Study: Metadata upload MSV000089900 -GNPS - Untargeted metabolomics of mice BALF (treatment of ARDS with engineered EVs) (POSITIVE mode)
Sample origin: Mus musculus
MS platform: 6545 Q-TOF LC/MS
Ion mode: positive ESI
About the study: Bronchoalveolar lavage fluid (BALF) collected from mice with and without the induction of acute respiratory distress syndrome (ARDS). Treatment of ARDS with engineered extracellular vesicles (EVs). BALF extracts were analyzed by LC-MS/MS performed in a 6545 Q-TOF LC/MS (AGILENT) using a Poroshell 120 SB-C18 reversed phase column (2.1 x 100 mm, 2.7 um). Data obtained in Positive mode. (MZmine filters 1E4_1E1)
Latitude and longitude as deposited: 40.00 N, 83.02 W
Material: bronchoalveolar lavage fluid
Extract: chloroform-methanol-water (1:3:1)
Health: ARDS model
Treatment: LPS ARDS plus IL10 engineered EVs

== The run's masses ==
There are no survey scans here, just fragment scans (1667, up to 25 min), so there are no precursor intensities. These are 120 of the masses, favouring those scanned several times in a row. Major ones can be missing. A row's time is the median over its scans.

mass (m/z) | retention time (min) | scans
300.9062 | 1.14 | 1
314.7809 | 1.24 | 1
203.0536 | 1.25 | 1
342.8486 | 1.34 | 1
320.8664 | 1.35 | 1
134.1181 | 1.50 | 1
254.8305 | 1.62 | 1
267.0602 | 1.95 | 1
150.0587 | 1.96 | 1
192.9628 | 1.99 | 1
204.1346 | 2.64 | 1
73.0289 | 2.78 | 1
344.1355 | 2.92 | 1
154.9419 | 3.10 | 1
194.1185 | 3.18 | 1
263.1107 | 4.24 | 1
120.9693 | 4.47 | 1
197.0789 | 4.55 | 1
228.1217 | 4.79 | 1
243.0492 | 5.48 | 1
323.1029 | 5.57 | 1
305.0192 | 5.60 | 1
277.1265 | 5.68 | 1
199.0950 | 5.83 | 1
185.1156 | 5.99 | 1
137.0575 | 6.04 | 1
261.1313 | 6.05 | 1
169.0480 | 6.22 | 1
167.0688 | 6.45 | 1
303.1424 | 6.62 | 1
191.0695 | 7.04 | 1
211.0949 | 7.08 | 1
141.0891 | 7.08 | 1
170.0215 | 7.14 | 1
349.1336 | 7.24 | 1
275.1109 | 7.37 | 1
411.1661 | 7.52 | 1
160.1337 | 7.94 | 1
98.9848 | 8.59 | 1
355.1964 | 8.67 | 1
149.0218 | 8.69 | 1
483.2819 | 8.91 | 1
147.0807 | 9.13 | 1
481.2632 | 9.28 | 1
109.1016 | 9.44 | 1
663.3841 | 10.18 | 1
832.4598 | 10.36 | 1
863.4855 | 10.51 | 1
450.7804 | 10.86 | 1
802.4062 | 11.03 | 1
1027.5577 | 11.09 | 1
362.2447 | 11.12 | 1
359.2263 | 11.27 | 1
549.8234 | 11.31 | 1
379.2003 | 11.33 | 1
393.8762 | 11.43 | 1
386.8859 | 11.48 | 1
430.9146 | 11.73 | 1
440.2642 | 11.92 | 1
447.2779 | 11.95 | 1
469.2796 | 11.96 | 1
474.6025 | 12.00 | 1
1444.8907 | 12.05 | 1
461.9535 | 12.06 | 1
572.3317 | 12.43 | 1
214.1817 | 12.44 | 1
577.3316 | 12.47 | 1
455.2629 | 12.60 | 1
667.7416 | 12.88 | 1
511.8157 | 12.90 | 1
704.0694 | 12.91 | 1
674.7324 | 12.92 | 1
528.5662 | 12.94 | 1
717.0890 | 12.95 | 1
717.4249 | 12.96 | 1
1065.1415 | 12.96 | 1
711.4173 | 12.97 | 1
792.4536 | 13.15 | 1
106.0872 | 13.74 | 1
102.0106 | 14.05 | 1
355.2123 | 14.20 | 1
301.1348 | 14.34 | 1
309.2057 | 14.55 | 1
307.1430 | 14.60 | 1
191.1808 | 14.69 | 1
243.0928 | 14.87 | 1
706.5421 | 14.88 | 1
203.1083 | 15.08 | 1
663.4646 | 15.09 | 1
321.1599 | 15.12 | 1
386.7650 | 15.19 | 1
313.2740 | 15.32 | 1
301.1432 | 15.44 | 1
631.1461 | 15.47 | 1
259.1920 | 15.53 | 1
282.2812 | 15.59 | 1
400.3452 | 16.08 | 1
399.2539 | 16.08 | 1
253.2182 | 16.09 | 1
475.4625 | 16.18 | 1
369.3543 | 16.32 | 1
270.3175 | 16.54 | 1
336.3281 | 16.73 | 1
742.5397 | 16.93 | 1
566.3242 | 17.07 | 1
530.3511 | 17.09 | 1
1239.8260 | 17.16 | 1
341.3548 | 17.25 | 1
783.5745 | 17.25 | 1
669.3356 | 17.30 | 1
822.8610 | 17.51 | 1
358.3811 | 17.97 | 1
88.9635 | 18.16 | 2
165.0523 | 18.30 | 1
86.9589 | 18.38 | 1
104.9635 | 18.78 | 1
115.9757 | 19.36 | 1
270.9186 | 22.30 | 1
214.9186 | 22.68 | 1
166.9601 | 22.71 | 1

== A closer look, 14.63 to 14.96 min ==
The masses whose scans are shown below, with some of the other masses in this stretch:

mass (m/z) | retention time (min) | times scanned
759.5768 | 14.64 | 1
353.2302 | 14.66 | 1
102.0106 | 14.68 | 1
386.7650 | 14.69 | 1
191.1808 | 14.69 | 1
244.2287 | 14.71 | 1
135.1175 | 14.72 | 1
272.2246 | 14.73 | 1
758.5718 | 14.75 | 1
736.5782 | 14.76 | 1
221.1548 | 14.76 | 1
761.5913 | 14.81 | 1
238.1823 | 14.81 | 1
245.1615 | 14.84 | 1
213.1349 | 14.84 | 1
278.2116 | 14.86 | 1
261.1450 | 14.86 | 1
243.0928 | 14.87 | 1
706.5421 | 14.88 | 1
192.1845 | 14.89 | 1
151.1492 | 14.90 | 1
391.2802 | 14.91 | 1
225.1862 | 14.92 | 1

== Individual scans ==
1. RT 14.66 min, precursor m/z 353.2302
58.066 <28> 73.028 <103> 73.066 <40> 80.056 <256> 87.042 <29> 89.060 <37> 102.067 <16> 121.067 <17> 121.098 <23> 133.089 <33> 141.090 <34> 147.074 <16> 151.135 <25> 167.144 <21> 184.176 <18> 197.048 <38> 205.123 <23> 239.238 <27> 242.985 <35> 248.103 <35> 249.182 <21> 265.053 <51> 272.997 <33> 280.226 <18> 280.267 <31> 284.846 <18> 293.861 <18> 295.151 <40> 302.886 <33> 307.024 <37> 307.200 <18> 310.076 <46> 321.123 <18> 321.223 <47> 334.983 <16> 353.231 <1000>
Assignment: Tentative composition C18H34NaO5+. The call may need more than this one scan.

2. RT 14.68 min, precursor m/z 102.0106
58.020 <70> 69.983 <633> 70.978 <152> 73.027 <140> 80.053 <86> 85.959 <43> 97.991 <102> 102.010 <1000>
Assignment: Neutral losses: CH4O to 69.983, CO2 to 58.020.

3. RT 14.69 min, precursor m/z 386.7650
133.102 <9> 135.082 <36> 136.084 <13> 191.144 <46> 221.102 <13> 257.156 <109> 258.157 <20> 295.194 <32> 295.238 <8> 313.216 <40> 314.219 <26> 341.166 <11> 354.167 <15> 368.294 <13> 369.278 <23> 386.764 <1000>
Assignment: Unassigned.

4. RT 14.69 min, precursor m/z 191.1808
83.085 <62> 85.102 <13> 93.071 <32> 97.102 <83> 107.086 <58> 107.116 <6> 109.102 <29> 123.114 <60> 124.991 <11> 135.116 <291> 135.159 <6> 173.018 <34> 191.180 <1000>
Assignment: The ion is C14H23+.
Annotated peaks: 191.180 C14H23+ (precursor) | 135.116 C10H15+ (loss of C4H8) | 109.102 C8H13+ (loss of C6H10) | 107.086 C8H11+ (loss of C6H12) | 97.102 C7H13+ (loss of C7H10) | 93.071 C7H9+ (loss of C7H14) | 85.102 C6H13+ (loss of C8H10) | 83.085 C6H11+ (loss of C8H12)

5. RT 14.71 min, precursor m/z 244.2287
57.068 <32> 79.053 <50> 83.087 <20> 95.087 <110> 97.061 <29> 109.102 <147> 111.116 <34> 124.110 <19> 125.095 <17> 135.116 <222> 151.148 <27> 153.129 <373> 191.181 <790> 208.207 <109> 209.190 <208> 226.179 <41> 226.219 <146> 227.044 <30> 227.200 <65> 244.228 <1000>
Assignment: Tentative composition C14H30NO2+.
Annotated peaks: 244.228 C14H30NO2+ (precursor) | 227.200 C14H27O2+ (loss of NH3) | 226.219 C14H28NO+ (loss of H2O) | 209.190 C14H25O+ (loss of H2O + NH3) | 208.207 C14H26N+ (loss of 2 H2O) | 191.181 C14H23+ (loss of 2 H2O + NH3) | 111.116 C8H15+ (loss of C6H15NO2) | 109.102 C8H13+ | 95.087 C7H11+

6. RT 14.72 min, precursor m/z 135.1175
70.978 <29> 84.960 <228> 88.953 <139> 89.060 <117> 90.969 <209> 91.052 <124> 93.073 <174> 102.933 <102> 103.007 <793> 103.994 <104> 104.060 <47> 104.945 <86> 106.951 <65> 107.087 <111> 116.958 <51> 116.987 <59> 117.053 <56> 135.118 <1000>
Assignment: Tentative composition C10H15+. Some main peaks are unassigned, so the spectrum may be mixed.

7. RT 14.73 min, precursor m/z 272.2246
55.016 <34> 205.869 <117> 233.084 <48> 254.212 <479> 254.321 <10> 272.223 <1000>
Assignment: Tentative composition C15H30NO3+.
Annotated peaks: 272.223 C15H30NO3+ (precursor) | 254.212 C15H28NO2+ (loss of H2O)

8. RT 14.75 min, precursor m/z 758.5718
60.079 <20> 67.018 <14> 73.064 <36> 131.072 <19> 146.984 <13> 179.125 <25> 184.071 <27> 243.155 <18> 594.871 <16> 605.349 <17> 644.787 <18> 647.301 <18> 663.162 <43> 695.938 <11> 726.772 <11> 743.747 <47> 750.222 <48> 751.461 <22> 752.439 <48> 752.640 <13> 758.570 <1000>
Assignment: Tentative composition C42H81NO8P+.

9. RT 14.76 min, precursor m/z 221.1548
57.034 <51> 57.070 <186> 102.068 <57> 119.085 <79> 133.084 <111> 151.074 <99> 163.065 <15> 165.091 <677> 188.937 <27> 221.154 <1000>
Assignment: C14H21O2+; most likely C14H20O2 as [M+H]+. No structure assigned.
Annotated peaks: 221.154 C14H21O2+ (precursor) | 165.091 C10H13O2+ (loss of C4H8) | 119.085 C9H11+ (loss of C5H10O2) | 57.070 C4H9+ (loss of C10H12O2) | 57.034 C3H5O+ (loss of C11H16O)
Possible structures for C14H20O2 [M+H]+ (probability): 2,2,5,7,8-Pentamethyl-6-chromanol, Cc1c(C)c2c(c(C)c1O)CCC(C)(C)O2: 15% | 5-tert-butyl-2,2-dimethyl-3H-1-benzofuran-6-ol, CC1(C)Cc2cc(C(C)(C)C)c(O)cc2O1: 4% | 2,2,5,6,8-pentamethyl-3,4-dihydrochromen-7-ol, Cc1c(C)c2c(c(C)c1O)OC(C)(C)CC2: 4% | something else: 77%

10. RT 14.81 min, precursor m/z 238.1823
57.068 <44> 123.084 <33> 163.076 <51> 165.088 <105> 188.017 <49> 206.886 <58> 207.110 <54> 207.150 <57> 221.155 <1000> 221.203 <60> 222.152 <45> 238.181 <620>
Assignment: Comes out with scan 9, and together they fit one molecule, C14H20O2, as [M+H]+ there and [M+NH4]+ here. So this ion is probably C14H24NO2+.
Annotated peaks: 238.181 C14H24NO2+ (precursor) | 222.152 C13H20NO2+ (loss of CH4) | 221.155 C14H21O2+ (loss of NH3)

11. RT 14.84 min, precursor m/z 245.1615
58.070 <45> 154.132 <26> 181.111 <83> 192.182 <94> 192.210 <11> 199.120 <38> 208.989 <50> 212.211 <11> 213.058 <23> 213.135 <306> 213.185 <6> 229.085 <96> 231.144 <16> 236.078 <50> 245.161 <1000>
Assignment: Neutral losses: CH4O to 213.135, C2H6O to 199.120.

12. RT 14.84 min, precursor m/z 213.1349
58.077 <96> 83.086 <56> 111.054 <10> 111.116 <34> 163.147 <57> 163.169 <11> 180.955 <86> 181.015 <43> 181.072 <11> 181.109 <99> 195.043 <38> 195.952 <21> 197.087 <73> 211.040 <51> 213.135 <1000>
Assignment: Neutral losses: CH4O to 181.109.

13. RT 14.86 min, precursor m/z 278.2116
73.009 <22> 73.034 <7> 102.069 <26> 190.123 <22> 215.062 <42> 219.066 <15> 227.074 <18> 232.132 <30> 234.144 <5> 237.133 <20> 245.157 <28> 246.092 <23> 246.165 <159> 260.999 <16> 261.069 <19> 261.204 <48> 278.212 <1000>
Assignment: Tentative composition C15H29NNaO2+. Another ion of the same compound would help confirm this.

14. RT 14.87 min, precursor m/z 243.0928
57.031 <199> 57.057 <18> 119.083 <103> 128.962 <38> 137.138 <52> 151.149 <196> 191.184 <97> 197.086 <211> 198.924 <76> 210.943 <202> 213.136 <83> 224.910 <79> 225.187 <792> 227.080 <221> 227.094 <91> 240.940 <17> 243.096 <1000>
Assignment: Neutral losses: CH2O2 to 197.086.

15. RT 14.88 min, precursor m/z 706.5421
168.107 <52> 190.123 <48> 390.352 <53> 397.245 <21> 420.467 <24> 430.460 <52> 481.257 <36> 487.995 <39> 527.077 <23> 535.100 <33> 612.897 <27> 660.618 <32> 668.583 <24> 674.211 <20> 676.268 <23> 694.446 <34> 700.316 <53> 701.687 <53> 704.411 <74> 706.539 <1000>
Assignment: Tentative composition C38H77NO8P+. This scan alone may not settle the call.

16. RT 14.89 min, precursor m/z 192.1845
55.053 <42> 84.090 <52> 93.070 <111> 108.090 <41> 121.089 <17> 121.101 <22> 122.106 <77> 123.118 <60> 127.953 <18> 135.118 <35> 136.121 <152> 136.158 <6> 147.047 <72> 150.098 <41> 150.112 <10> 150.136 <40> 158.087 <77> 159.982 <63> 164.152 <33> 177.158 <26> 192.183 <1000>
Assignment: Neutral losses: C2H4 to 164.152, C3H6 to 150.136, C4H8 to 136.121.

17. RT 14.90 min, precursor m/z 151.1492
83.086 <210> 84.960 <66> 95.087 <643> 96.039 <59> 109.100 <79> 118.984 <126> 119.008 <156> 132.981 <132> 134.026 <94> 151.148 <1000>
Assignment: The ion is C11H19+.
Annotated peaks: 151.148 C11H19+ (precursor) | 109.100 C8H13+ (loss of C3H6) | 95.087 C7H11+ (loss of C4H8) | 83.086 C6H11+ (loss of C5H8)

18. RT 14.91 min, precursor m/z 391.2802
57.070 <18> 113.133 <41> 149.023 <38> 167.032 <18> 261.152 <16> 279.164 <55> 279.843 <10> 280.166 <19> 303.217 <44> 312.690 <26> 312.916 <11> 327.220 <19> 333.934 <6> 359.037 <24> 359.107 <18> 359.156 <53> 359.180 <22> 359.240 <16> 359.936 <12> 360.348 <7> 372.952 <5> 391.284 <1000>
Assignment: No confident match or formula.

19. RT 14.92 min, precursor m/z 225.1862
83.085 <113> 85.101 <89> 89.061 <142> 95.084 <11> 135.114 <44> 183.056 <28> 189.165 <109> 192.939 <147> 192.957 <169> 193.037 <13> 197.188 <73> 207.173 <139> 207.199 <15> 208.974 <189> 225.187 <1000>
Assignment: Tentative composition C14H25O2+.

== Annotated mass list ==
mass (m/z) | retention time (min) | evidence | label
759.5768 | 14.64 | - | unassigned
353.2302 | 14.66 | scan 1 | tentatively C18H34NaO5+
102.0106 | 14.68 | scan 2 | unassigned
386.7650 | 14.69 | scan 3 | unassigned
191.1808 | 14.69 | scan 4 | C14H23+
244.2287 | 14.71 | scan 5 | tentatively C14H30NO2+
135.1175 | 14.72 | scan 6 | tentatively C10H15+ (the spectrum may be mixed)
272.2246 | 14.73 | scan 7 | tentatively C15H30NO3+
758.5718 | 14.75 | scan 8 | tentatively C42H81NO8P+
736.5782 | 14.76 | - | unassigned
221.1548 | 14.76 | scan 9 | probably C14H20O2 [M+H]+
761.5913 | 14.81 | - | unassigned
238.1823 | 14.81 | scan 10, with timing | probably [M+NH4]+ of the molecule that gives 221.1548 (C14H20O2)
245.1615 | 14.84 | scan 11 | unassigned
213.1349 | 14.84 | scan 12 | unassigned
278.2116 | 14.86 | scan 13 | tentatively C15H29NNaO2+
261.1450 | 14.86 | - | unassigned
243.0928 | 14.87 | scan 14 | unassigned
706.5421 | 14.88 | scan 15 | tentatively C38H77NO8P+
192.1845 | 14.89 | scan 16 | unassigned
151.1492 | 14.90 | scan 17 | C11H19+
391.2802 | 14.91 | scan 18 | unassigned
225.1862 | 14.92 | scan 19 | tentatively C14H25O2+

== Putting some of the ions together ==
- At 14.76 min, 2 masses probably come from one molecule, C14H20O2: 221.1548 [M+H]+ and 238.1823 [M+NH4]+.